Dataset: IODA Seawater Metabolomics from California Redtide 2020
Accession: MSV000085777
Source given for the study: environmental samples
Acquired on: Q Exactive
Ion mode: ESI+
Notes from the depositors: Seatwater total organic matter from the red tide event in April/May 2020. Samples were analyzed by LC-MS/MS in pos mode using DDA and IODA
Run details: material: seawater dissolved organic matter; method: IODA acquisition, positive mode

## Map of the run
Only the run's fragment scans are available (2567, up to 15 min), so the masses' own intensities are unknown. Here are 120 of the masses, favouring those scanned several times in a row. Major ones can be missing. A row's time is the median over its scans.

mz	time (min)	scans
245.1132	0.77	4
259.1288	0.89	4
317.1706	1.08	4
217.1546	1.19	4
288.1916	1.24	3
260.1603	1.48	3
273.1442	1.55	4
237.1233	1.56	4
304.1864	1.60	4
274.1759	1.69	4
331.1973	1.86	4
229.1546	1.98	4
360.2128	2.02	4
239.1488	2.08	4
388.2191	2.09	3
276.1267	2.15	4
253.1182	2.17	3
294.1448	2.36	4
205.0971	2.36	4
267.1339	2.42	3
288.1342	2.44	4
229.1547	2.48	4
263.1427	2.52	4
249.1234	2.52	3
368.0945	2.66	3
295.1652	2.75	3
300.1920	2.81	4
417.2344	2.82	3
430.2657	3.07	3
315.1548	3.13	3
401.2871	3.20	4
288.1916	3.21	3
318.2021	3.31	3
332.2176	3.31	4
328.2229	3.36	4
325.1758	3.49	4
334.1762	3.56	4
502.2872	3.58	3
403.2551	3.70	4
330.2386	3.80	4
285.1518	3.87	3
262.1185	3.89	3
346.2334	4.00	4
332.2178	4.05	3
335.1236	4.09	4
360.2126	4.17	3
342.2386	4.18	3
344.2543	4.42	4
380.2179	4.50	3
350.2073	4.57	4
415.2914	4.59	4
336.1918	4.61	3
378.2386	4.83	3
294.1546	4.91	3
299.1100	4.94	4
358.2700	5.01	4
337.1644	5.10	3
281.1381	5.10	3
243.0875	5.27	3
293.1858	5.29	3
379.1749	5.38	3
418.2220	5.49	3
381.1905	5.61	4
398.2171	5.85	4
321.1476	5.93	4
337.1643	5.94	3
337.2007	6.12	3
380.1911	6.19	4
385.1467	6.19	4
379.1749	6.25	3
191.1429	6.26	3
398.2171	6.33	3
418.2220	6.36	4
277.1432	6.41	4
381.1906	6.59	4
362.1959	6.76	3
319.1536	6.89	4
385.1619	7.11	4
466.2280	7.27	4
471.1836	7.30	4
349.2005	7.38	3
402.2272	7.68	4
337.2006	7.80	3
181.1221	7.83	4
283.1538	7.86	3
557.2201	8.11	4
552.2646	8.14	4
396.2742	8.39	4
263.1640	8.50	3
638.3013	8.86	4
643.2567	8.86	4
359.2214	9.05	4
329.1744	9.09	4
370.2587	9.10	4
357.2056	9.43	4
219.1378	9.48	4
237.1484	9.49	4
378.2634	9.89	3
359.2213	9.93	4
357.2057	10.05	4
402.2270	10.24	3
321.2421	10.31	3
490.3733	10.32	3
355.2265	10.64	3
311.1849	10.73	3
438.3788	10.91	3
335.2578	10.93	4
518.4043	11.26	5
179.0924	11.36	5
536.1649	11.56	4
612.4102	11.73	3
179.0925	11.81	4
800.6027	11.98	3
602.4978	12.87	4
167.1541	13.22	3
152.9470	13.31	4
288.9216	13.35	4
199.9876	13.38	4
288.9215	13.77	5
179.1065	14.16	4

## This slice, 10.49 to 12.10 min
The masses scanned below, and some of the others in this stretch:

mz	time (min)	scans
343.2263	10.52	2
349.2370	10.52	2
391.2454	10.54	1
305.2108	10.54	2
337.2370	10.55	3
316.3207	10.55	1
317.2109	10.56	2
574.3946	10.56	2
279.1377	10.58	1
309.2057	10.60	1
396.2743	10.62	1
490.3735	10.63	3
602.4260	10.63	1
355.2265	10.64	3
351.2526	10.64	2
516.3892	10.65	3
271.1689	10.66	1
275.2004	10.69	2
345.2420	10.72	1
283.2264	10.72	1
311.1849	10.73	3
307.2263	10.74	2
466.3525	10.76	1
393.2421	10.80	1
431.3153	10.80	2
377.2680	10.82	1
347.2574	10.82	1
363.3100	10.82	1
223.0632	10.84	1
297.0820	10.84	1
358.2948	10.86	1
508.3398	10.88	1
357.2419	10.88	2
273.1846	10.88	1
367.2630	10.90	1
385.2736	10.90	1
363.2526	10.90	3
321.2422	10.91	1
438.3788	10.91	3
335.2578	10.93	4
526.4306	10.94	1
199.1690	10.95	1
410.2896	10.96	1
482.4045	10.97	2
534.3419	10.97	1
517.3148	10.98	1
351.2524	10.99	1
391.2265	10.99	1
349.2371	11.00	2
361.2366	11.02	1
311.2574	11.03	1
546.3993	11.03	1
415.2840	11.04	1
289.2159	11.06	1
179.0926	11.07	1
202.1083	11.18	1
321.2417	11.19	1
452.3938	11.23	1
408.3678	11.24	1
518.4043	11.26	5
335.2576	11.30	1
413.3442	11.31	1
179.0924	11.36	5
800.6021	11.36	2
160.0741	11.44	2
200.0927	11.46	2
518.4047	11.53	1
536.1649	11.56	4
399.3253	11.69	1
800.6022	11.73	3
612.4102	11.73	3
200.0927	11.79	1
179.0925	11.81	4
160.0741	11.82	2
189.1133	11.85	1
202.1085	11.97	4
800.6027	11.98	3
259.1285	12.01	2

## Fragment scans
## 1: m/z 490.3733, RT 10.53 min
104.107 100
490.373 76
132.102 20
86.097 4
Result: Likely LDGCC 16:0, CCCCCCCCCCCCCCCC(=O)OCC(O)COC(OCC[N+](C)(C)C)C(=O)[O-] or a close isomer (C26H51NO7, [M+H]+). Confidence 0.84.
Peaks: m/z 490.373 C26H52NO7+ (precursor); m/z 132.102 C6H14NO2+; m/z 104.107 C5H14NO+

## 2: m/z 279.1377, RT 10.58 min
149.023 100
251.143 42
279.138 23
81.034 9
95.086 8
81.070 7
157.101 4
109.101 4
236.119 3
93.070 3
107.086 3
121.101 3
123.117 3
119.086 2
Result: Tentative composition C19H19O2+. Some main peaks are unassigned, so the spectrum may be mixed.

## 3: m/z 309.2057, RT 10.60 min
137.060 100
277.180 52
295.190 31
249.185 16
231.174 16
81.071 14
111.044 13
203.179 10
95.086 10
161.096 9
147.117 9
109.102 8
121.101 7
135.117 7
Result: Likely formula C18H28O4 ([M+H]+, ion C18H29O4+). Confidence 0.80.
Peaks: m/z 295.190 C17H27O4+; m/z 277.180 C17H25O3+; m/z 249.185 C16H25O2+; m/z 231.174 C16H23O+; m/z 203.179 C15H23+; m/z 161.096 C11H13O+; m/z 147.117 C11H15+; m/z 137.060 C8H9O2+; m/z 135.117 C10H15+; m/z 111.044 C6H7O2+; m/z 109.102 C8H13+; m/z 95.086 C7H11+; m/z 81.071 C6H9+

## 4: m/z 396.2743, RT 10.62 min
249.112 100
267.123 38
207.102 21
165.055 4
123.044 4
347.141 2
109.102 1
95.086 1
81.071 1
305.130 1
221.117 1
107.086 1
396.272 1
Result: Tentative composition C22H38NO5+. Some main peaks are unassigned, so the spectrum may be mixed.

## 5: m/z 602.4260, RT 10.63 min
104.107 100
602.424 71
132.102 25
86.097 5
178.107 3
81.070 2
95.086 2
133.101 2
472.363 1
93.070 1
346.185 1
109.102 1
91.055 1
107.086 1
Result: Formula candidates: C32H60NO9+ 0.82. Low-mass fragments fit 132.102 C6H14NO2+, 104.107 C5H14NO+.

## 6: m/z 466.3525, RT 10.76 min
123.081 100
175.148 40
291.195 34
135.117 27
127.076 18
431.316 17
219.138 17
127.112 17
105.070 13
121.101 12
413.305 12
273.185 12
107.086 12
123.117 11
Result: Tentative composition C27H48NO5+. Confidence 0.88.
Peaks: m/z 431.316 C27H43O4+; m/z 413.305 C27H41O3+; m/z 291.195 C18H27O3+; m/z 219.138 C14H19O2+; m/z 175.148 C13H19+; m/z 135.117 C10H15+; m/z 127.112 C8H15O+; m/z 127.076 C7H11O2+; m/z 123.117 C9H15+; m/z 123.081 C8H11O+; m/z 107.086 C8H11+; m/z 105.070 C8H9+

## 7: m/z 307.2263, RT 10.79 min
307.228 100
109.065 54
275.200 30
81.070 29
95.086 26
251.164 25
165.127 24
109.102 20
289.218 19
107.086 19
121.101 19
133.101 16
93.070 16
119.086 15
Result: Composition C19H31O3+; not identified further. Confidence 1.00.
Peaks: m/z 307.228 C19H31O3+ (precursor); m/z 275.200 C18H27O2+; m/z 251.164 C15H23O3+; m/z 165.127 C11H17O+; m/z 119.086 C9H11+; m/z 109.102 C8H13+; m/z 109.065 C7H9O+; m/z 107.086 C8H11+; m/z 95.086 C7H11+; m/z 93.070 C7H9+; m/z 81.070 C6H9+

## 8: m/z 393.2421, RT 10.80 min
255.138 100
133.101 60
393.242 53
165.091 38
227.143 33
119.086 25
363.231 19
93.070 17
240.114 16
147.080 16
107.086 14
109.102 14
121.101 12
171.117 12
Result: Composition C26H33O3+; not identified further. Confidence 0.97.
Peaks: m/z 393.242 C26H33O3+ (precursor); m/z 363.231 C25H31O2+; m/z 255.138 C17H19O2+; m/z 240.114 C16H16O2+•; m/z 227.143 C16H19O+; m/z 171.117 C13H15+; m/z 165.091 C10H13O2+; m/z 147.080 C10H11O+; m/z 119.086 C9H11+; m/z 109.102 C8H13+; m/z 107.086 C8H11+; m/z 93.070 C7H9+

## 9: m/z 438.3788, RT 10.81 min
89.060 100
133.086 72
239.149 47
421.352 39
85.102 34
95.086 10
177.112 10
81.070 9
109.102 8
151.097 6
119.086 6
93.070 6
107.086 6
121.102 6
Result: Likely formula C23H48O6 ([M+NH4]+, ion C23H52NO6+). Confidence 0.95. Likely class: Organooxygen compounds.
Peaks: m/z 421.352 C23H49O6+; m/z 239.149 C10H23O6+; m/z 151.097 C6H15O4+; m/z 119.086 C9H11+; m/z 109.102 C8H13+; m/z 107.086 C8H11+; m/z 95.086 C7H11+; m/z 93.070 C7H9+; m/z 85.102 C6H13+; m/z 81.070 C6H9+

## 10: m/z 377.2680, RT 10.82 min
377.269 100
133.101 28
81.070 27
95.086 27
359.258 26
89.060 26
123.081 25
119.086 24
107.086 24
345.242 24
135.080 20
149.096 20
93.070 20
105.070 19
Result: Likely formula C23H36O4 ([M+H]+, ion C23H37O4+). Confidence 0.75.
Peaks: m/z 377.269 C23H37O4+ (precursor); m/z 359.258 C23H35O3+; m/z 345.242 C22H33O3+; m/z 149.096 C10H13O+; m/z 123.081 C8H11O+; m/z 119.086 C9H11+; m/z 107.086 C8H11+; m/z 105.070 C8H9+; m/z 95.086 C7H11+; m/z 93.070 C7H9+; m/z 81.070 C6H9+

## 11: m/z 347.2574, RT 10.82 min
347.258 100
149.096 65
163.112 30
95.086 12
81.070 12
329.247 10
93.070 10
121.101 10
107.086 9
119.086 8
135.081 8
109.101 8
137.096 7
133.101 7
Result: Composition C22H35O3+; not identified further. Confidence 1.00.
Peaks: m/z 347.258 C22H35O3+ (precursor); m/z 329.247 C22H33O2+; m/z 163.112 C11H15O+; m/z 149.096 C10H13O+; m/z 137.096 C9H13O+; m/z 119.086 C9H11+; m/z 109.101 C8H13+; m/z 107.086 C8H11+; m/z 95.086 C7H11+; m/z 93.070 C7H9+; m/z 81.070 C6H9+

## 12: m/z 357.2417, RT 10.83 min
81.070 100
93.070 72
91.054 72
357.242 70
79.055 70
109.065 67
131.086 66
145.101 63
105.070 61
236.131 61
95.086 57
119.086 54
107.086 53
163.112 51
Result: Composition C23H33O3+; not identified further. Confidence 1.00.
Peaks: m/z 357.242 C23H33O3+ (precursor); m/z 163.112 C11H15O+; m/z 119.086 C9H11+; m/z 109.065 C7H9O+; m/z 107.086 C8H11+; m/z 105.070 C8H9+; m/z 95.086 C7H11+; m/z 93.070 C7H9+; m/z 91.054 C7H7+; m/z 81.070 C6H9+; m/z 79.055 C6H7+

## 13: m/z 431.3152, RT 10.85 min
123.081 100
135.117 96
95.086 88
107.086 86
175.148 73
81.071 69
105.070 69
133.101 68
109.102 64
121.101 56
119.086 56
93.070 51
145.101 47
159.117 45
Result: Composition C27H43O4+; not identified further. Confidence 1.00.
Peaks: m/z 175.148 C13H19+; m/z 159.117 C12H15+; m/z 135.117 C10H15+; m/z 123.081 C8H11O+; m/z 119.086 C9H11+; m/z 109.102 C8H13+; m/z 107.086 C8H11+; m/z 105.070 C8H9+; m/z 95.086 C7H11+; m/z 93.070 C7H9+; m/z 81.071 C6H9+

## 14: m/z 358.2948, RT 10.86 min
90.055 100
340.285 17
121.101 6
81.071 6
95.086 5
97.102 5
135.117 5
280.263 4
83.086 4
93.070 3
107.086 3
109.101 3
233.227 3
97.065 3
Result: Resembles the [M+H]+ spectrum of 2-(3-hydroxyheptadecanamido)acetic acid (CCCCCCCCCCCCCCC(O)CC(=O)NCC(=O)O, m/z 344.2795); the precursor differs by +CH2. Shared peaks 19, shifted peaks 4. Ion C20H40NO4+, neutral C20H39NO4. Suggests one more CH2 (methylated form or homolog). The scaffold is a hypothesis.
Peaks: m/z 340.285 C20H38NO3+; m/z 280.263 C18H34NO+; m/z 233.227 C17H29+; m/z 135.117 C10H15+; m/z 109.101 C8H13+; m/z 107.086 C8H11+; m/z 97.102 C7H13+; m/z 97.065 C6H9O+; m/z 95.086 C7H11+; m/z 93.070 C7H9+; m/z 90.055 C3H8NO2+; m/z 83.086 C6H11+; m/z 81.071 C6H9+

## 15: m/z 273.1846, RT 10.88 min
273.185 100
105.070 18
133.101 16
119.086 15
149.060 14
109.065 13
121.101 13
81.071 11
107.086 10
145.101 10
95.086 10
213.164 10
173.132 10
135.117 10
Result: Composition C18H25O2+; not identified further. Confidence 0.99.
Peaks: m/z 273.185 C18H25O2+ (precursor); m/z 213.164 C16H21+; m/z 173.132 C13H17+; m/z 149.060 C9H9O2+; m/z 135.117 C10H15+; m/z 119.086 C9H11+; m/z 109.065 C7H9O+; m/z 107.086 C8H11+; m/z 105.070 C8H9+; m/z 95.086 C7H11+; m/z 81.071 C6H9+

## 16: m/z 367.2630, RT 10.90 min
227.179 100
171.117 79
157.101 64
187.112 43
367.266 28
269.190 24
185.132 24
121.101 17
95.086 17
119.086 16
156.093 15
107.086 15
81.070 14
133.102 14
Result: Tentative composition C25H35O2+. Confidence 0.84.
Peaks: m/z 367.266 C25H35O2+ (precursor); m/z 269.190 C19H25O+; m/z 227.179 C17H23+; m/z 187.112 C13H15O+; m/z 185.132 C14H17+; m/z 171.117 C13H15+; m/z 157.101 C12H13+; m/z 156.093 C12H12+•; m/z 119.086 C9H11+; m/z 107.086 C8H11+; m/z 95.086 C7H11+; m/z 81.070 C6H9+

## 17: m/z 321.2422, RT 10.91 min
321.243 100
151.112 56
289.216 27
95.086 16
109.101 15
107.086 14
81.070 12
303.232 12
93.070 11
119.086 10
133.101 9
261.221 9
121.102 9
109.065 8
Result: Composition C20H33O3+; not identified further. Confidence 1.00.
Structure candidates for C20H32O3 [M+H]+, most likely first: 11-(3,4-dimethyl-5-propylfuran-2-yl)undec-10-enoic acid, CCCc1oc(C=CCCCCCCCCC(=O)O)c(C)c1C, p=0.14; not listed, p=0.86
Peaks: m/z 321.243 C20H33O3+ (precursor); m/z 303.232 C20H31O2+; m/z 289.216 C19H29O2+; m/z 261.221 C18H29O+; m/z 151.112 C10H15O+; m/z 119.086 C9H11+; m/z 109.101 C8H13+; m/z 109.065 C7H9O+; m/z 107.086 C8H11+; m/z 95.086 C7H11+; m/z 93.070 C7H9+; m/z 81.070 C6H9+

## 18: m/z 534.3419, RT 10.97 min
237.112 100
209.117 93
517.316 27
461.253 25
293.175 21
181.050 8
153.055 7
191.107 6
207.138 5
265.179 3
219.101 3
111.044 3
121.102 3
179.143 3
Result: Likely formula C30H44O7 ([M+NH4]+, ion C30H48NO7+). Confidence 0.93.
Peaks: m/z 517.316 C30H45O7+; m/z 461.253 C26H37O7+; m/z 293.175 C17H25O4+; m/z 237.112 C13H17O4+; m/z 209.117 C12H17O3+; m/z 207.138 C13H19O2+; m/z 191.107 C12H15O2+; m/z 181.050 C9H9O4+; m/z 153.055 C8H9O3+

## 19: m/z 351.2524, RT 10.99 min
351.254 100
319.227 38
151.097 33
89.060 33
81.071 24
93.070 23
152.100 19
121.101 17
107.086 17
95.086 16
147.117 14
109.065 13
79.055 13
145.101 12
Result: Likely formula C21H34O4 ([M+H]+, ion C21H35O4+). Confidence 0.92.
Peaks: m/z 351.254 C21H35O4+ (precursor); m/z 319.227 C20H31O3+; m/z 151.097 C6H15O4+; m/z 147.117 C11H15+; m/z 109.065 C7H9O+; m/z 107.086 C8H11+; m/z 95.086 C7H11+; m/z 93.070 C7H9+; m/z 81.071 C6H9+; m/z 79.055 C6H7+

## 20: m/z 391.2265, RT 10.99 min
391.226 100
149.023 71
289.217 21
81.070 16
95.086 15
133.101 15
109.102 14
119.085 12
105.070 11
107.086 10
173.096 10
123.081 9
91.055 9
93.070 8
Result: Tentative composition C26H31O3+. Confidence 0.77.
Peaks: m/z 391.226 C26H31O3+ (precursor); m/z 173.096 C12H13O+; m/z 149.023 C8H5O3+; m/z 123.081 C8H11O+; m/z 119.085 C9H11+; m/z 109.102 C8H13+; m/z 107.086 C8H11+; m/z 105.070 C8H9+; m/z 95.086 C7H11+; m/z 93.070 C7H9+; m/z 91.055 C7H7+; m/z 81.070 C6H9+

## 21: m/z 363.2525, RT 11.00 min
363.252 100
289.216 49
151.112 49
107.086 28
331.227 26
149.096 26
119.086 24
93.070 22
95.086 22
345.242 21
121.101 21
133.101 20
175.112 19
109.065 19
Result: Composition C22H35O4+; not identified further. Confidence 1.00.
Peaks: m/z 363.252 C22H35O4+ (precursor); m/z 345.242 C22H33O3+; m/z 331.227 C21H31O3+; m/z 289.216 C19H29O2+; m/z 175.112 C12H15O+; m/z 151.112 C10H15O+; m/z 149.096 C10H13O+; m/z 119.086 C9H11+; m/z 109.065 C7H9O+; m/z 107.086 C8H11+; m/z 95.086 C7H11+; m/z 93.070 C7H9+

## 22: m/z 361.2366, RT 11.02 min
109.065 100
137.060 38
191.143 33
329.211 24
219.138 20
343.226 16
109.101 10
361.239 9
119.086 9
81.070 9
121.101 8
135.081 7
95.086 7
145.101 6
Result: Composition C22H33O4+; not identified further. Confidence 1.00.
Peaks: m/z 361.239 C22H33O4+ (precursor); m/z 343.226 C22H31O3+; m/z 329.211 C21H29O3+; m/z 219.138 C14H19O2+; m/z 191.143 C13H19O+; m/z 137.060 C8H9O2+; m/z 119.086 C9H11+; m/z 109.101 C8H13+; m/z 109.065 C7H9O+; m/z 95.086 C7H11+; m/z 81.070 C6H9+

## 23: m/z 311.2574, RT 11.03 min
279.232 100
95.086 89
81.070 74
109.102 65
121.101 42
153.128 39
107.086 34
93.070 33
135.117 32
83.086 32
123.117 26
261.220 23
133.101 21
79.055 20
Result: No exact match. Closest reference: 8-hydroxy-8-(3-octyloxiran-2-yl)octanoic acid, CCCCCCCCC1OC1C(O)CCCCCCC(=O)O ([M+H-H2O]+ 297.2424), shifted by +14.0157 (+CH2). 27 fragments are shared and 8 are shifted. That gives C19H35O3+. The scaffold is a hypothesis.
Peaks: m/z 279.232 C18H31O2+; m/z 135.117 C10H15+; m/z 123.117 C9H15+; m/z 109.102 C8H13+; m/z 107.086 C8H11+; m/z 95.086 C7H11+; m/z 93.070 C7H9+; m/z 83.086 C6H11+; m/z 81.070 C6H9+; m/z 79.055 C6H7+

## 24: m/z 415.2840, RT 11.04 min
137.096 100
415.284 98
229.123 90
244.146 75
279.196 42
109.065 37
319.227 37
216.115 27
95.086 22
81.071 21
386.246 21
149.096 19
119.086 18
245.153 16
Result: Composition C26H39O4+; not identified further. Confidence 0.96.
Peaks: m/z 415.284 C26H39O4+ (precursor); m/z 386.246 C24H34O4+•; m/z 319.227 C20H31O3+; m/z 279.196 C17H27O3+; m/z 245.153 C16H21O2+; m/z 244.146 C16H20O2+•; m/z 229.123 C15H17O2+; m/z 216.115 C14H16O2+•; m/z 149.096 C10H13O+; m/z 137.096 C9H13O+; m/z 119.086 C9H11+; m/z 109.065 C7H9O+; m/z 95.086 C7H11+; m/z 81.071 C6H9+

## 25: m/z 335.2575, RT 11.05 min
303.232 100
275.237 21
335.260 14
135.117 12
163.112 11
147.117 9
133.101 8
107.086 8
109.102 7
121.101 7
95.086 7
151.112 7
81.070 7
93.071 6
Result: Likely formula C21H34O3 ([M+H]+, ion C21H35O3+). Confidence 0.90.
Peaks: m/z 335.260 C21H35O3+ (precursor); m/z 303.232 C20H31O2+; m/z 275.237 C19H31O+; m/z 163.112 C11H15O+; m/z 151.112 C10H15O+; m/z 147.117 C11H15+; m/z 135.117 C10H15+; m/z 109.102 C8H13+; m/z 107.086 C8H11+; m/z 95.086 C7H11+; m/z 93.071 C7H9+; m/z 81.070 C6H9+

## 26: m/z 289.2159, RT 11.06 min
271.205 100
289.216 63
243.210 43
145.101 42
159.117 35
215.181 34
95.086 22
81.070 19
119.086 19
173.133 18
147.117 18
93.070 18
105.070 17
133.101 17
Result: Composition C19H29O2+; not identified further. Confidence 1.00.
Peaks: m/z 289.216 C19H29O2+ (precursor); m/z 271.205 C19H27O+; m/z 243.210 C18H27+; m/z 215.181 C16H23+; m/z 173.133 C13H17+; m/z 159.117 C12H15+; m/z 147.117 C11H15+; m/z 119.086 C9H11+; m/z 105.070 C8H9+; m/z 95.086 C7H11+; m/z 93.070 C7H9+; m/z 81.070 C6H9+

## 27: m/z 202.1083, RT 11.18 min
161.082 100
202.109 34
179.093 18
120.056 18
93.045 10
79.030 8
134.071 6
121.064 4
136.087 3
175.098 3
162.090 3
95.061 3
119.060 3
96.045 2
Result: Composition C10H12N5+; not identified further. Confidence 0.99.
Peaks: m/z 202.109 C10H12N5+ (precursor); m/z 161.082 C8H9N4+; m/z 134.071 C7H8N3+; m/z 120.056 C6H6N3+; m/z 93.045 C5H5N2+; m/z 79.030 C4H3N2+

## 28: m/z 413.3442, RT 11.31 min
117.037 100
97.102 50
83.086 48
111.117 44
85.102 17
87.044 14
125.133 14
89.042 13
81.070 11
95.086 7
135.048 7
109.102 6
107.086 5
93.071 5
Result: Likely formula C25H48O2S ([M+H]+, ion C25H49O2S+). Confidence 0.93. Likely class: Fatty Acyls.
Structure candidates for C25H48O2S [M+H]+, most likely first: CSCCCC(=O)OCC=C(C)CCCC(C)CCCC(C)CCCC(C)C (in silico), p=0.16; not listed, p=0.84
Peaks: m/z 135.048 C5H11O2S+; m/z 125.133 C9H17+; m/z 117.037 C5H9OS+; m/z 111.117 C8H15+; m/z 109.102 C8H13+; m/z 107.086 C8H11+; m/z 97.102 C7H13+; m/z 95.086 C7H11+; m/z 93.071 C7H9+; m/z 89.042 C4H9S+; m/z 87.044 C4H7O2+; m/z 85.102 C6H13+; m/z 83.086 C6H11+; m/z 81.070 C6H9+

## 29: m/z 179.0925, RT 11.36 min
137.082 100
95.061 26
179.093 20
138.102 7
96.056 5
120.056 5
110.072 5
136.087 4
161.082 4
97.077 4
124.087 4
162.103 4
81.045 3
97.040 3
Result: Composition C8H11N4O+; not identified further. Confidence 0.96.
Peaks: m/z 179.093 C8H11N4O+ (precursor); m/z 161.082 C8H9N4+; m/z 137.082 C6H9N4+; m/z 136.087 C7H10N3+; m/z 120.056 C6H6N3+; m/z 110.072 C5H8N3+; m/z 97.077 C5H9N2+; m/z 96.056 C4H6N3+; m/z 95.061 C5H7N2+

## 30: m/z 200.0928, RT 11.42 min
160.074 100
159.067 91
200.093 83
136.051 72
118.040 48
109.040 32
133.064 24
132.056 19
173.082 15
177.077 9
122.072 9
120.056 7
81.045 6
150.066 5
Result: Composition C10H10N5+; not identified further. Confidence 0.93.
Peaks: m/z 200.093 C10H10N5+ (precursor); m/z 173.082 C9H9N4+; m/z 160.074 C8H8N4+•; m/z 159.067 C8H7N4+; m/z 133.064 C7H7N3+•; m/z 132.056 C7H6N3+; m/z 122.072 C6H8N3+; m/z 120.056 C6H6N3+; m/z 118.040 C6H4N3+; m/z 81.045 C4H5N2+

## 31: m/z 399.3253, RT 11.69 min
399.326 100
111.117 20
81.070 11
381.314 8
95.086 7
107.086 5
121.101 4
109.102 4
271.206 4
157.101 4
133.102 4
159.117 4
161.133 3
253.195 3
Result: Composition C27H43O2+; not identified further. Confidence 1.00. Likely class: Steroids and steroid derivatives.
Peaks: m/z 399.326 C27H43O2+ (precursor); m/z 381.314 C27H41O+; m/z 271.206 C19H27O+; m/z 253.195 C19H25+; m/z 161.133 C12H17+; m/z 159.117 C12H15+; m/z 157.101 C12H13+; m/z 111.117 C8H15+; m/z 109.102 C8H13+; m/z 107.086 C8H11+; m/z 95.086 C7H11+; m/z 81.070 C6H9+

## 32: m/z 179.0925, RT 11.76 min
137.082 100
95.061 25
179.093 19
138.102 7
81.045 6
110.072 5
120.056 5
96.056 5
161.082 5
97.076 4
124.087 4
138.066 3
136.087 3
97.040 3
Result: Composition C8H11N4O+; not identified further. Confidence 0.96.
Peaks: m/z 179.093 C8H11N4O+ (precursor); m/z 161.082 C8H9N4+; m/z 137.082 C6H9N4+; m/z 120.056 C6H6N3+; m/z 110.072 C5H8N3+; m/z 97.076 C5H9N2+; m/z 96.056 C4H6N3+; m/z 95.061 C5H7N2+; m/z 81.045 C4H5N2+

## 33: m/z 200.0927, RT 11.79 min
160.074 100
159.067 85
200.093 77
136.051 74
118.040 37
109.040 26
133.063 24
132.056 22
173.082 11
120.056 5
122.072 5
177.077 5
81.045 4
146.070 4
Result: Composition C10H10N5+; not identified further. Confidence 0.93.
Peaks: m/z 200.093 C10H10N5+ (precursor); m/z 173.082 C9H9N4+; m/z 160.074 C8H8N4+•; m/z 159.067 C8H7N4+; m/z 133.063 C7H7N3+•; m/z 132.056 C7H6N3+; m/z 122.072 C6H8N3+; m/z 120.056 C6H6N3+; m/z 118.040 C6H4N3+; m/z 81.045 C4H5N2+

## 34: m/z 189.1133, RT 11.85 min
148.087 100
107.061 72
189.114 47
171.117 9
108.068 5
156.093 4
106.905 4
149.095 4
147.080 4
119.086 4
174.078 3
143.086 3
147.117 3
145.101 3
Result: Composition C10H13N4+; not identified further. Confidence 0.99.
Peaks: m/z 189.114 C10H13N4+ (precursor); m/z 148.087 C8H10N3+; m/z 107.061 C6H7N2+

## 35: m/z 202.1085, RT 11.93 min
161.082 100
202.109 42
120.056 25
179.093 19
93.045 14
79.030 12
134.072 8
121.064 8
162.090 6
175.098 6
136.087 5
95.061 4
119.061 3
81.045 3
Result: Composition C10H12N5+; not identified further. Confidence 0.99.
Peaks: m/z 202.109 C10H12N5+ (precursor); m/z 175.098 C9H11N4+; m/z 161.082 C8H9N4+; m/z 136.087 C7H10N3+; m/z 134.072 C7H8N3+; m/z 120.056 C6H6N3+; m/z 93.045 C5H5N2+; m/z 79.030 C4H3N2+

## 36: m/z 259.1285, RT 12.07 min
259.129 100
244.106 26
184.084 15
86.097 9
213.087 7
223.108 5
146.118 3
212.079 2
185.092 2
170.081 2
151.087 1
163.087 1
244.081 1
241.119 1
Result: Likely formula C11H18N2O5 ([M+H]+, ion C11H19N2O5+). Confidence 0.97.
Structure candidates for C11H18N2O5 [M+H]+, most likely first: aplysiapalythine C, CN=C1CC(O)(CO)CC(NCC(=O)O)=C1OC, p=0.29; COC1=C(NC=C(O)CO)CC(O)(CO)CC1=N (in silico), p=0.06; not listed, p=0.65
Peaks: m/z 259.129 C11H19N2O5+ (precursor); m/z 244.106 C10H16N2O5+•; m/z 241.119 C11H17N2O4+; m/z 223.108 C11H15N2O3+; m/z 213.087 C9H13N2O4+; m/z 185.092 C8H13N2O3+; m/z 184.084 C8H12N2O3+•; m/z 170.081 C8H12NO3+; m/z 163.087 C9H11N2O+; m/z 151.087 C8H11N2O+; m/z 146.118 C7H16NO2+; m/z 86.097 C5H12N+

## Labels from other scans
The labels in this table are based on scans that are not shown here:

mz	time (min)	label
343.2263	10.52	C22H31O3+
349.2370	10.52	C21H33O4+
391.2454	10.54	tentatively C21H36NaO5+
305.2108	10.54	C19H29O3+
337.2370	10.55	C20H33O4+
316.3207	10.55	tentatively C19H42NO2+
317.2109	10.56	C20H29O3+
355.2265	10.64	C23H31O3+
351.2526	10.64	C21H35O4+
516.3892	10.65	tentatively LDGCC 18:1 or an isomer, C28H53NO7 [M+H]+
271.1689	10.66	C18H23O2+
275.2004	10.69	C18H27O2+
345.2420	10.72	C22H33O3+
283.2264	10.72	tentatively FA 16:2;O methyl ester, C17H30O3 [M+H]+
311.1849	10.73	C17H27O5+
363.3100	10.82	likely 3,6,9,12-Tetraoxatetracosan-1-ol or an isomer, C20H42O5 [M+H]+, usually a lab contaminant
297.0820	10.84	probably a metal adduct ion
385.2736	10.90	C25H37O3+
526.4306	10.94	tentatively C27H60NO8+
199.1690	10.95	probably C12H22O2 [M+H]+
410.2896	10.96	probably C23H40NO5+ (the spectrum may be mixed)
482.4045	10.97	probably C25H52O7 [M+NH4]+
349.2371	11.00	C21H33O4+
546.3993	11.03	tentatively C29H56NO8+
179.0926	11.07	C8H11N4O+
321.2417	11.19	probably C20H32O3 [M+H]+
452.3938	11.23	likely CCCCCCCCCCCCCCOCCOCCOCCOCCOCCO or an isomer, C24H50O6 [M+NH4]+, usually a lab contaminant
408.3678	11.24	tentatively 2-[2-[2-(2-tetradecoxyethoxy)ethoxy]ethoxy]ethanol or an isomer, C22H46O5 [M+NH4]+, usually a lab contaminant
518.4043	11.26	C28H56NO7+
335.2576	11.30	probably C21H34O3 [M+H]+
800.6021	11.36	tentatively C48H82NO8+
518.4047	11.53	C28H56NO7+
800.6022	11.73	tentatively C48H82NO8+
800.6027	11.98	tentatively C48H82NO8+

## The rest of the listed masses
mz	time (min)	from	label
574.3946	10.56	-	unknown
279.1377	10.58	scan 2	tentatively C19H19O2+ (the spectrum may be mixed)
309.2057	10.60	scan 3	probably C18H28O4 [M+H]+
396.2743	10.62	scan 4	tentatively C22H38NO5+ (the spectrum may be mixed)
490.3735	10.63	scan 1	likely LDGCC 16:0 or an isomer, C26H51NO7 [M+H]+
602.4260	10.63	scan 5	unknown
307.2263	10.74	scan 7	C19H31O3+
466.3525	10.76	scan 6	tentatively C27H48NO5+
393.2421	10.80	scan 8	C26H33O3+
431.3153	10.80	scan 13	C27H43O4+
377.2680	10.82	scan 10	probably C23H36O4 [M+H]+
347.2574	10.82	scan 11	C22H35O3+
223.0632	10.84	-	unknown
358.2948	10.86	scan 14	probably C20H39NO4 [M+H]+
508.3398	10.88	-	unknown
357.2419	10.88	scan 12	C23H33O3+
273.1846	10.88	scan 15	C18H25O2+
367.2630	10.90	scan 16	tentatively C25H35O2+
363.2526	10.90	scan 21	C22H35O4+
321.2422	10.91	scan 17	C20H33O3+
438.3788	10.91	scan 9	probably C23H48O6 [M+NH4]+
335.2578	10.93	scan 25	probably C21H34O3 [M+H]+
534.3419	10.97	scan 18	probably C30H44O7 [M+NH4]+
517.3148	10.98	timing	probably [M+H]+ of the molecule that gives 534.3419 (C30H44O7)
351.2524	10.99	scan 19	probably C21H34O4 [M+H]+
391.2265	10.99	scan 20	tentatively C26H31O3+
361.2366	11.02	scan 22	C22H33O4+
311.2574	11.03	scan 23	C19H35O3+
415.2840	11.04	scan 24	C26H39O4+
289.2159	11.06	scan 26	C19H29O2+
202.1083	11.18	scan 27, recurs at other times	C10H12N5+ (perhaps background, or a peak's tail)
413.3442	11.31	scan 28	probably C25H48O2S [M+H]+
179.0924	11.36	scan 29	C8H11N4O+
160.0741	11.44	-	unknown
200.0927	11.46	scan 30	C10H10N5+
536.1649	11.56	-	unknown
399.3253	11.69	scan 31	C27H43O2+
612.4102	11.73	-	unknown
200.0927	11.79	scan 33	C10H10N5+
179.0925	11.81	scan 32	C8H11N4O+
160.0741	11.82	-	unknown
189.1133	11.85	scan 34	C10H13N4+
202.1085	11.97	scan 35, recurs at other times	C10H12N5+ (perhaps background, or a peak's tail)
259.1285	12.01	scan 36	probably C11H18N2O5 [M+H]+

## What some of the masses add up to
- At 10.97 min, 2 masses probably come from one molecule, C30H44O7: 534.3419 [M+NH4]+ and 517.3148 [M+H]+.